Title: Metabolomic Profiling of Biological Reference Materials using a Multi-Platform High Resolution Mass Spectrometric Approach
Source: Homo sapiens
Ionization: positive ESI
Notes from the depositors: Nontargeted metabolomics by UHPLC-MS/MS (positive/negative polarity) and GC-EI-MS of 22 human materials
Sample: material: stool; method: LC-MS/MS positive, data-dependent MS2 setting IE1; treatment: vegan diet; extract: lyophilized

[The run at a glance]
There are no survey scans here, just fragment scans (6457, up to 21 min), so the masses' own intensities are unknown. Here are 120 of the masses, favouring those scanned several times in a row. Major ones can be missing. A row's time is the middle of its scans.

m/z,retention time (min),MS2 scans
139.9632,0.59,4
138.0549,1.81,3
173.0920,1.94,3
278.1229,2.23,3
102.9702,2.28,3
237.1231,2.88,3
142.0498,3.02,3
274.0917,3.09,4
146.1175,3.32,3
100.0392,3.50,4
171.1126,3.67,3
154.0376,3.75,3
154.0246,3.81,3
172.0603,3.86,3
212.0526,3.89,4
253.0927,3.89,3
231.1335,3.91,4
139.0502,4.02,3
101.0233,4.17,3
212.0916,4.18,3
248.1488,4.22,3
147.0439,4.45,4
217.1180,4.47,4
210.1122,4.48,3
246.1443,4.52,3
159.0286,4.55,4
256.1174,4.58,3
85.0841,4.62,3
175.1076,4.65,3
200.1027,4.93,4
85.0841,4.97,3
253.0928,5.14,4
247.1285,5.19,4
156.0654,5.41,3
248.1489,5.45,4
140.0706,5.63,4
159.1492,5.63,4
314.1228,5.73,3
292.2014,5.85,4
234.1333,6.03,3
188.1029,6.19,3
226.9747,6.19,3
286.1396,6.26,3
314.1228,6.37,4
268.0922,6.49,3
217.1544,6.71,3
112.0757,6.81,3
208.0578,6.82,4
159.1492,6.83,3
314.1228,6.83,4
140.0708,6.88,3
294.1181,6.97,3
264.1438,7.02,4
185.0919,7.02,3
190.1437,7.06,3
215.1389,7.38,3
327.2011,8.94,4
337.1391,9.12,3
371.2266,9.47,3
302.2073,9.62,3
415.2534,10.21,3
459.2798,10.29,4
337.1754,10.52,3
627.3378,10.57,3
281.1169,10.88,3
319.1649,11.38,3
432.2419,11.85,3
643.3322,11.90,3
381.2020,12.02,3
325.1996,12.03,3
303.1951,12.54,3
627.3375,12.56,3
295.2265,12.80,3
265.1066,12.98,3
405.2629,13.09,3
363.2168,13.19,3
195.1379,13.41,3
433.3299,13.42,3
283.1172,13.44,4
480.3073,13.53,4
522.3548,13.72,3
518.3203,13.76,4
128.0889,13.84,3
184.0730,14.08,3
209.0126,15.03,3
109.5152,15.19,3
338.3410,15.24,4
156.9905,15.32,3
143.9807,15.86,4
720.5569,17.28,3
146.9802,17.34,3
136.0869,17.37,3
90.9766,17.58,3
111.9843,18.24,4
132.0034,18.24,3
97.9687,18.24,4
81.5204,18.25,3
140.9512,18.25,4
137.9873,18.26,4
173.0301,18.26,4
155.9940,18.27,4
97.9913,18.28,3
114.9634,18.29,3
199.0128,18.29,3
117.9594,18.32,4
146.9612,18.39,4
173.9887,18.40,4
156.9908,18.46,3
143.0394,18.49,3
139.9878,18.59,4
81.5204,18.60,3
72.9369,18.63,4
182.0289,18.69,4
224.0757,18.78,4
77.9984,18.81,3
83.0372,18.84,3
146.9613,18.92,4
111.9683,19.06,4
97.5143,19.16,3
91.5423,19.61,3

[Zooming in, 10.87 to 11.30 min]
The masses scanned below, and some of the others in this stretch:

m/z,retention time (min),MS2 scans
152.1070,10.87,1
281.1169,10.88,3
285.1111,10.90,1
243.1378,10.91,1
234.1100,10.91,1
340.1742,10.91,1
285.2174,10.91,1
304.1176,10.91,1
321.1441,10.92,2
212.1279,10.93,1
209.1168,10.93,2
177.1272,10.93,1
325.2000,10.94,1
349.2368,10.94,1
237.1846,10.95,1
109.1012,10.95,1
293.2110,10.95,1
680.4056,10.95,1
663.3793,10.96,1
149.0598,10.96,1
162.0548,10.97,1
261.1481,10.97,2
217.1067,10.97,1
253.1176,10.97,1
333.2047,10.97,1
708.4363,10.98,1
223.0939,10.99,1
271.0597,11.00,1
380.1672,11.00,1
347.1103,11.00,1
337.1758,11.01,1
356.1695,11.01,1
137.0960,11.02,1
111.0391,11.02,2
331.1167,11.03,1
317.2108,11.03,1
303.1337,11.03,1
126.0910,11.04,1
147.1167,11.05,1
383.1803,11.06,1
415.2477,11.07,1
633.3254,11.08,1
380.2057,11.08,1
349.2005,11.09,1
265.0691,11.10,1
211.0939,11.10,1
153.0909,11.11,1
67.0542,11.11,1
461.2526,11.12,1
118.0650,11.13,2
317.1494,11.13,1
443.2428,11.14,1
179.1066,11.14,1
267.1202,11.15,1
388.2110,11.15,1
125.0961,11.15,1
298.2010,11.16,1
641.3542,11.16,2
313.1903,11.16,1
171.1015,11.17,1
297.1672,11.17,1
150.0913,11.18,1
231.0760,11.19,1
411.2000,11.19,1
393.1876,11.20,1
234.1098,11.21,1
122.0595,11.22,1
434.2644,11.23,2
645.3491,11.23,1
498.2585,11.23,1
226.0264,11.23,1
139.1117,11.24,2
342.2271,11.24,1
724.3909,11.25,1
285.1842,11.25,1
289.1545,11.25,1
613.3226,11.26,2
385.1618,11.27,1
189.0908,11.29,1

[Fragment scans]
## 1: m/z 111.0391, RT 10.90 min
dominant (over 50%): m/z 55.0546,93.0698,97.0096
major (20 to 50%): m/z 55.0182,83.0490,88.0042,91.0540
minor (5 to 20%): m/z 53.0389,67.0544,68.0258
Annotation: Unknown.

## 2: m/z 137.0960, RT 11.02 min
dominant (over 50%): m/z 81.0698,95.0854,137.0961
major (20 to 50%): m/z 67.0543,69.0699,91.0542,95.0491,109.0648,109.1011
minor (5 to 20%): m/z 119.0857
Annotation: Fragments: 95.0854 C7H11+, 81.0698 C6H9+, 69.0699 C5H9+, 67.0543 C5H7+. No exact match. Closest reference: Myrtenal, CC1(C)C2CC=C(C=O)C1C2 ([M+H]+ 151.1117), shifted by -14.0157 (-CH2). Formula C9H12O, [M+H]+. Probably one CH2 fewer (demethylated form or lower homolog); the site is not known. Treat the relationship as a lead only.

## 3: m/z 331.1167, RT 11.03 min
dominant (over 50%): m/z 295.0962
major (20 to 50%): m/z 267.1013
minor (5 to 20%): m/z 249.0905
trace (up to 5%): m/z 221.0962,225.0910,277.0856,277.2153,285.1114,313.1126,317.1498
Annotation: Assigned product ions: 295.0962 C18H15O4+, 267.1013 C17H15O3+. C18H19O6+; most likely C18H18O6 as [M+H]+. No structure assigned.
Chance of each structure for C18H18O6 [M+H]+: 0.26 O=C(O)CCc1ccc(O)c(-c2cc(CCC(=O)O)ccc2O)c1; 0.08 O=C(O)CCc1ccc(Oc2cc(CCC(=O)O)ccc2O)cc1; 0.66 other

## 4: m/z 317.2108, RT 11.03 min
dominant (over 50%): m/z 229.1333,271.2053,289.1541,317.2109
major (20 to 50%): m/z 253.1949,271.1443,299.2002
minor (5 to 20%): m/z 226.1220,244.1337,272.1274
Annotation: Neutral losses: H2O to 299.2002, CH2O2 to 271.2053, CH2O2 + H2O to 253.1949. Assigned product ions: 299.2002 C20H27O2+, 271.2053 C19H27O+, 253.1949 C19H25+. C20H29O3+; most likely C20H28O3 as [M+H]+. No structure assigned.

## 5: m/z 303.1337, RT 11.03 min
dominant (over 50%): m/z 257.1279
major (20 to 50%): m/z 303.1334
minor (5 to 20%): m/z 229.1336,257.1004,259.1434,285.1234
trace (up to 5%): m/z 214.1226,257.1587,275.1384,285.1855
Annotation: Fragments: 285.1234 C16H17N2O3+, 257.1279 C15H17N2O2+, 229.1336 C14H17N2O+. Composition C16H19N2O4+; not identified further.

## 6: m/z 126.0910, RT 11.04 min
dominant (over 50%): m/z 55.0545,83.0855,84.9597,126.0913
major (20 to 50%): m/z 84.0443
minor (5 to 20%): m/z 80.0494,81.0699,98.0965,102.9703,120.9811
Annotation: Neutral losses: C3H6 to 84.0443, HNCO to 83.0855. Assigned product ions: 98.0965 C6H12N+, 84.0443 C4H6NO+, 83.0855 C6H11+, 81.0699 C6H9+, 80.0494 C5H6N+, 55.0545 C4H7+. [M+H]+ of C7H11NO; best candidate, uncertain: cyclohexyl isocyanate, O=C=NC1CCCCC1.
Chance of each structure for C7H11NO [M+H]+: 0.61 cyclohexyl isocyanate, O=C=NC1CCCCC1; 0.07 3-isocyanatohex-1-ene, C=CC(CCC)N=C=O; 0.06 1-isocyanatohex-3-ene, CCC=CCCN=C=O; 0.26 other

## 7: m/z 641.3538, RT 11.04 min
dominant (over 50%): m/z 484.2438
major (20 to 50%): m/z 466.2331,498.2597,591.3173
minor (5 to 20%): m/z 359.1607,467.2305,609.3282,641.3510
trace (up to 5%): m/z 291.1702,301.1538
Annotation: Formula candidates: C34H49N4O8+, score 0.09.

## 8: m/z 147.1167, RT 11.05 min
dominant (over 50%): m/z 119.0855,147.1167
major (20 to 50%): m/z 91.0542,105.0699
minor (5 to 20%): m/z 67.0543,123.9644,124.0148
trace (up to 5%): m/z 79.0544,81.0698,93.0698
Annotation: Fragment formulas: 119.0855 C9H11+, 105.0699 C8H9+, 91.0542 C7H7+, 67.0543 C5H7+. Composition C11H15+; not identified further.

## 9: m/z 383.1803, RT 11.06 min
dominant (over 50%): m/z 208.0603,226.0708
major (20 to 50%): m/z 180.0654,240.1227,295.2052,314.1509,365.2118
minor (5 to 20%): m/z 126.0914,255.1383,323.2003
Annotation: Small ions: 126.0914 C7H12NO+.

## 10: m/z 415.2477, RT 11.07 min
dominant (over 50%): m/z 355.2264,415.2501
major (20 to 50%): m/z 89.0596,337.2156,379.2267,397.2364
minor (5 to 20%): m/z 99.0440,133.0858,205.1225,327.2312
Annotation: Fragment formulas: 397.2364 C25H33O4+, 355.2264 C23H31O3+, 337.2156 C23H29O2+. Composition C25H35O5+; not identified further.

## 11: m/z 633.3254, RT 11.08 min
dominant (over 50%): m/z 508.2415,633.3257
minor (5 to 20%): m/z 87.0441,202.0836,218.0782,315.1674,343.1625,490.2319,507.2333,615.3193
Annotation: C33H46N4NaO7+; most likely C33H46N4O7 as [M+Na]+. No structure assigned. Likely class: Tetrapyrroles and derivatives. This ion alone may not settle the call.

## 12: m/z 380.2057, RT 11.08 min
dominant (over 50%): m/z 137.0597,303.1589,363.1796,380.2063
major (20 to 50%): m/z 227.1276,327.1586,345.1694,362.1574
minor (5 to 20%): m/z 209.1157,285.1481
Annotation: Neutral losses: NH3 to 363.1796, H2O + NH3 to 345.1694. C20H30NO6+; most likely C20H26O6 as [M+NH4]+. No structure assigned.

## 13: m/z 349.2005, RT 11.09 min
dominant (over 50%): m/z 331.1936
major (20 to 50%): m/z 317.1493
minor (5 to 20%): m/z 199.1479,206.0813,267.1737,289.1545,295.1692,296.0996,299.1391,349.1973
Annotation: Neutral losses: 3 H2O to 295.1692. Peaks explained: 295.1692 C20H23O2+, 267.1737 C19H23O+. C20H29O5+; most likely C20H28O5 as [M+H]+. No structure assigned.

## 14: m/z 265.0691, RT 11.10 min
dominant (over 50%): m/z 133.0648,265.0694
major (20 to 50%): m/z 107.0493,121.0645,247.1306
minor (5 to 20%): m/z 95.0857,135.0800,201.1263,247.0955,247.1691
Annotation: Small ions: 135.0800 C9H11O+, 121.0645 C8H9O+, 107.0493 C7H7O+, 95.0857 C7H11+.

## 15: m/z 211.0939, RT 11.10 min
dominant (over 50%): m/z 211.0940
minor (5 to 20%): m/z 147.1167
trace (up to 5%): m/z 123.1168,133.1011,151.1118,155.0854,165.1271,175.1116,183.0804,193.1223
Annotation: Best ion formula, uncertain: C9H16NaO4+.

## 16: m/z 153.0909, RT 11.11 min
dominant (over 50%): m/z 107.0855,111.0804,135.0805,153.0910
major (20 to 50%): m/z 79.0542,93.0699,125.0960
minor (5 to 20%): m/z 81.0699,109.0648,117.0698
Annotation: Assigned ions: 135.0805 C9H11O+, 111.0804 C7H11O+, 107.0855 C8H11+, 93.0699 C7H9+. Composition C9H13O2+; not identified further.

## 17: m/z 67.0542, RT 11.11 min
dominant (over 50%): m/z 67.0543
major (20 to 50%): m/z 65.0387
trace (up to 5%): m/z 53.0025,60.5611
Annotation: Best ion formula, uncertain: C5H7+. May be an in-source fragment.

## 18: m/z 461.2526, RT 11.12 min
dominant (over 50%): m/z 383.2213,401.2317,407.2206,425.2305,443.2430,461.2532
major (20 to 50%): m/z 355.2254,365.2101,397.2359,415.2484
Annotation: Peaks explained: 443.2430 C26H35O6+, 425.2305 C26H33O5+, 383.2213 C24H31O4+. Composition C26H37O7+; not identified further.

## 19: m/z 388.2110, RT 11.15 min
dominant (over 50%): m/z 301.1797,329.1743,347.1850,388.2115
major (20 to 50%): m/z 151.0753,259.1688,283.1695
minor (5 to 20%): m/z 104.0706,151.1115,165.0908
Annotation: Neutral losses: C5H7NO3 to 259.1688. Best ion formula, uncertain: C22H30NO5+. This ion alone may not settle the call.

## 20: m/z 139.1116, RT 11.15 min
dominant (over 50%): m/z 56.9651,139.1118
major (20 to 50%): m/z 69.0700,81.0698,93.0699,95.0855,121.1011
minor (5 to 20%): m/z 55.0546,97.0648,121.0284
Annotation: Neutral losses: H2O to 121.1011, C3H6 to 97.0648, C2H6O to 93.0699. Composition C9H15O+; not identified further.
Chance of each structure: 0.10 Trans,cis-2,6-Nonadienal, CCC=CCCC=CC=O as [M+H]+; 0.05 4-Hydroxynonenal, CCCCCC(O)C=CC=O as [M+H-H2O]+; 0.03 2-prop-2-enylcyclohexan-1-one, C=CCC1CCCCC1=O as [M+H]+; 0.82 other

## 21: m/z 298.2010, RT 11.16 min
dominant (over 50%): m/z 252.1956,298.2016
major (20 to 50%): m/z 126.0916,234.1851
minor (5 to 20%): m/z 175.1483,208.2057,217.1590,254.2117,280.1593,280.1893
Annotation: Fragment formulas: 254.2117 C15H28NO2+, 252.1956 C15H26NO2+, 234.1851 C15H24NO+, 208.2057 C14H26N+, 175.1483 C13H19+, 126.0916 C7H12NO+. Composition C16H28NO4+; not identified further.

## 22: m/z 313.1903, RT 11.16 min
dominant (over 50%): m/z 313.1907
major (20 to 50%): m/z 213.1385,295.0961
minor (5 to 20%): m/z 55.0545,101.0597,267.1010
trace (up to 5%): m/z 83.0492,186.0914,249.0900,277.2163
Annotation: Small ions: 101.0597 C5H9O2+, 83.0492 C5H7O+, 55.0545 C4H7+.

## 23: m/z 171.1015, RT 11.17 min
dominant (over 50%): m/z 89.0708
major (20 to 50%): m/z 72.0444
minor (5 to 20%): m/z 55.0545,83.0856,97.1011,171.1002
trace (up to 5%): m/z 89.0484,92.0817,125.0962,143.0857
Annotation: Fragment formulas: 125.0962 C8H13O+, 97.1011 C7H13+, 83.0856 C6H11+, 55.0545 C4H7+. Composition C9H15O3+; not identified further.

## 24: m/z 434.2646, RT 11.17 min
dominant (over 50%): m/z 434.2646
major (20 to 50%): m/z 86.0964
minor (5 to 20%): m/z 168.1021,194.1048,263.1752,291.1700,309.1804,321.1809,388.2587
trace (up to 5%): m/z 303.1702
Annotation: Fragments: 309.1804 C16H25N2O4+, 86.0964 C5H12N+. Composition C23H36N3O5+; not identified further.

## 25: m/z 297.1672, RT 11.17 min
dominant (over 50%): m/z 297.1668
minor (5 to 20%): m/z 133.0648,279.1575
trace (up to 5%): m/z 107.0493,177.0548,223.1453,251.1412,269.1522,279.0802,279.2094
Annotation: Neutral losses: H2O to 279.1575.

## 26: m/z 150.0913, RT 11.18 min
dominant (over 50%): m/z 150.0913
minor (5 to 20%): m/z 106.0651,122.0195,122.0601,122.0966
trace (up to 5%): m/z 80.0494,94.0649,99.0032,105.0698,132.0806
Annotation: Assigned product ions: 122.0601 C7H8NO+, 106.0651 C7H8N+. Composition C9H12NO+; not identified further.

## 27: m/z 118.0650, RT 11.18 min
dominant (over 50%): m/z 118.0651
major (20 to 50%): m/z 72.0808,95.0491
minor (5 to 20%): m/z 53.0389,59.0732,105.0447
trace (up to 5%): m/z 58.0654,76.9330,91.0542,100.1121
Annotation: Neutral losses: HCN to 91.0542. Assigned product ions: 91.0542 C7H7+, 53.0389 C4H5+. Composition C8H8N+; not identified further.

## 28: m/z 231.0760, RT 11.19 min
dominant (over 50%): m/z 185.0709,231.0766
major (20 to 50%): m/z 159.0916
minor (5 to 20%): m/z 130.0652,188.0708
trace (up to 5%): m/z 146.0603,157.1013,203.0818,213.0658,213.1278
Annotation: Composition C12H11N2O3+; not identified further.

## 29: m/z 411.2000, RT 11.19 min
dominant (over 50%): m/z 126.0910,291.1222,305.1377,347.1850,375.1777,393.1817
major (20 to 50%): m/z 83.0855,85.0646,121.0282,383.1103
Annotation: Neutral losses: CH2O2 + H2O to 347.1850. Small ions: 126.0910 C7H12NO+, 85.0646 C5H9O+, 83.0855 C6H11+.

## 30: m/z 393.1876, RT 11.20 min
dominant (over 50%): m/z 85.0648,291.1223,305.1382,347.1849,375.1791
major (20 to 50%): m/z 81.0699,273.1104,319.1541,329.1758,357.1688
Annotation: Small ions: 85.0648 C5H9O+, 81.0699 C6H9+.

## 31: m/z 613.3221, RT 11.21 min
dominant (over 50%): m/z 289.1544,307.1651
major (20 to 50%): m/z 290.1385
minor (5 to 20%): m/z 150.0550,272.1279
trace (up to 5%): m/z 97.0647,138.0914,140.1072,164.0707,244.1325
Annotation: The ion at 307.1651 would be the monomer if this is a proton-bound dimer. Formula candidates: C32H45N4O8+, score 0.15.

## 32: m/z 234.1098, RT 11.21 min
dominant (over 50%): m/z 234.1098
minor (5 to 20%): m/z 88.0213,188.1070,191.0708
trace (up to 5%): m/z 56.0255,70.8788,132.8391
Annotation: Composition C11H17NNaO3+; not identified further. This ion alone may not settle the call.

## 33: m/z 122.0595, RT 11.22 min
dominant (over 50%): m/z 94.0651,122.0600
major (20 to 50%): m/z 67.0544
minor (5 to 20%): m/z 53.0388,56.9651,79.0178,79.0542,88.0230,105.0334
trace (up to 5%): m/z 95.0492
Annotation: Assigned product ions: 105.0334 C7H5O+, 94.0651 C6H8N+, 79.0542 C6H7+, 67.0544 C5H7+. Composition C7H8NO+; not identified further.
Chance of each structure: 0.09 Benzamide, NC(=O)c1ccccc1 as [M+H]+; 0.07 Gabaculine, NC1C=CC=C(C(=O)O)C1 as [M+H-H2O]+; 0.03 NC=C1C=CC=CC1=O as [M+H]+; 0.03 6-aminocyclohexa-1,3-diene-1-carboxylic acid, NC1CC=CC=C1C(=O)O as [M+H-H2O]+; 0.78 other

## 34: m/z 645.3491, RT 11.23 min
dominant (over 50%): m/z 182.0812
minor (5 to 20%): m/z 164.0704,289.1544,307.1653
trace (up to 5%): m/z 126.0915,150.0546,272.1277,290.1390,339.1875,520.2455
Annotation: Formula candidates: C33H49N4O9+, score 0.18.

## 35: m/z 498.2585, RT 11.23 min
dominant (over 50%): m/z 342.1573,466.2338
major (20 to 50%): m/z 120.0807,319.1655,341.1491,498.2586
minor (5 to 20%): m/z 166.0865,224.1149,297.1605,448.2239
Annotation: Neutral losses: CH4O to 466.2338. Small ions: 166.0865 C9H12NO2+, 120.0807 C8H10N+.

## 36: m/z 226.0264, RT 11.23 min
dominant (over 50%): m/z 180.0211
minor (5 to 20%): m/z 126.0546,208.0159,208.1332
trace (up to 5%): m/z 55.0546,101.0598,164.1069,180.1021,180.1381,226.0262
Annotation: Neutral losses: H2O to 208.0159, CH2O2 to 180.0211. Assigned product ions: 208.0159 C10H7ClNO2+, 180.0211 C9H7ClNO+. C10H9ClNO3+; most likely C10H8ClNO3 as [M+H]+. No structure assigned.

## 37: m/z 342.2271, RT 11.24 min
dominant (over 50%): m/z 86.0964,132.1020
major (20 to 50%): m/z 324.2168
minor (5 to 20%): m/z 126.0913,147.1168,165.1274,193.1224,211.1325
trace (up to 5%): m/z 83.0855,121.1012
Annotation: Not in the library, but it fragments like FA 10:1 amide of leucine offset by +58.0055 = +C2H2O2. Ion C18H32NO5+, neutral C18H31NO5. The link is tentative.

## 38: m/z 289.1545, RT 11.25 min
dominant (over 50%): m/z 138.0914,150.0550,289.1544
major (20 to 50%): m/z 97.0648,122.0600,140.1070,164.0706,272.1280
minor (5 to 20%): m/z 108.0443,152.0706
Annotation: Assigned product ions: 164.0706 C9H10NO2+, 150.0550 C8H8NO2+, 138.0914 C8H12NO+, 122.0600 C7H8NO+. Composition C16H21N2O3+; not identified further.

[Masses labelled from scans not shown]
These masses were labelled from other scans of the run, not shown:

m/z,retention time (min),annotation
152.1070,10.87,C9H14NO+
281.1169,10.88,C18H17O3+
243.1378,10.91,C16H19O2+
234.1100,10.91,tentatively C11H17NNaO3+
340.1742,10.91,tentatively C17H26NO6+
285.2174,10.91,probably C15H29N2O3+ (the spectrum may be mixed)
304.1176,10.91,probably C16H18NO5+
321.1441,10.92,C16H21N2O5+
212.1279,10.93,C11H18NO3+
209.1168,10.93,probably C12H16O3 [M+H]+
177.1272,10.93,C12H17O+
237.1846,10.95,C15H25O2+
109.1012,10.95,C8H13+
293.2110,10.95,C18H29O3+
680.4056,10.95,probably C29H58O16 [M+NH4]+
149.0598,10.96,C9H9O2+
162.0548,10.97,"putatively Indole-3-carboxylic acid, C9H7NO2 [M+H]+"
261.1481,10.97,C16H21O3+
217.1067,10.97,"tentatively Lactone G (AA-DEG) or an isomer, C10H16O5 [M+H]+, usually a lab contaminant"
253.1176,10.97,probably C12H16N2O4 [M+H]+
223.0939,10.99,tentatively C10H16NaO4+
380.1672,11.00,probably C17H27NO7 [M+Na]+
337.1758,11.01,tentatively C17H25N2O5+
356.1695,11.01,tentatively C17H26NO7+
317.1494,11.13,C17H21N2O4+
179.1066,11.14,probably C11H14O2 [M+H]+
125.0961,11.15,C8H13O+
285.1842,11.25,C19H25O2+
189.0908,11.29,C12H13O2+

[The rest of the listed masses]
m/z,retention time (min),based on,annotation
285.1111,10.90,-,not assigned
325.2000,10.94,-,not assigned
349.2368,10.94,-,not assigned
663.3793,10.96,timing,probably [M+H]+ of the molecule that gives 680.4056 (C29H58O16)
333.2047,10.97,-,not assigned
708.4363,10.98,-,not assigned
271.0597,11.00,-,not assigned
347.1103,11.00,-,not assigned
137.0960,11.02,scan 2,probably C9H12O [M+H]+
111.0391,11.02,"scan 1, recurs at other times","not assigned (perhaps background, or a peak's tail)"
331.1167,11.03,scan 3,probably C18H18O6 [M+H]+
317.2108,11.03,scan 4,probably C20H28O3 [M+H]+
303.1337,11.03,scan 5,C16H19N2O4+
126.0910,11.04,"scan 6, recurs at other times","tentatively cyclohexyl isocyanate, C7H11NO [M+H]+, usually a lab contaminant (perhaps background, or a peak's tail)"
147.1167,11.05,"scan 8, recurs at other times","C11H15+ (perhaps background, or a peak's tail)"
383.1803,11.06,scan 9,not assigned
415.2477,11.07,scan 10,C25H35O5+
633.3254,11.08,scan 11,probably C33H46N4O7 [M+Na]+
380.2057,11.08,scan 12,probably C20H26O6 [M+NH4]+
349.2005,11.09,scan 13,probably C20H28O5 [M+H]+
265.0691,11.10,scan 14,not assigned
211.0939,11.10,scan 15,tentatively C9H16NaO4+
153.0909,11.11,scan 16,C9H13O2+
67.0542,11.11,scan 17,tentatively C5H7+
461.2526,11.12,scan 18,C26H37O7+
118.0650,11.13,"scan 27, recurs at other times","probably C8H8N+ (perhaps background, or a peak's tail)"
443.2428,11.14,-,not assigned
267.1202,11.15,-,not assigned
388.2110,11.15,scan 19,tentatively C22H30NO5+
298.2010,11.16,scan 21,C16H28NO4+
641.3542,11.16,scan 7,not assigned
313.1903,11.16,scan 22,not assigned
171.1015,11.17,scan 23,probably C9H15O3+
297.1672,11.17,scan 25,not assigned
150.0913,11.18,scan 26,C9H12NO+
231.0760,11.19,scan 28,C12H11N2O3+
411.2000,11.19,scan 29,not assigned
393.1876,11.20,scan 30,not assigned
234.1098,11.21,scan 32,probably C11H17NNaO3+
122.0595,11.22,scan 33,C7H8NO+
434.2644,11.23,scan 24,C23H36N3O5+
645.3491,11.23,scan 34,not assigned
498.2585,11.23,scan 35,not assigned
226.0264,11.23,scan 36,probably C10H8ClNO3 [M+H]+
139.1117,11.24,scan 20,C9H15O+
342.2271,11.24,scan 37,C18H32NO5+
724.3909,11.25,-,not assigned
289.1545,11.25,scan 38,C16H21N2O3+
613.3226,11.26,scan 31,not assigned
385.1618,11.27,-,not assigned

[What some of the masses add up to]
- At 10.95 min, 2 masses probably come from one molecule, C29H58O16: 680.4056 [M+NH4]+ and 663.3793 [M+H]+.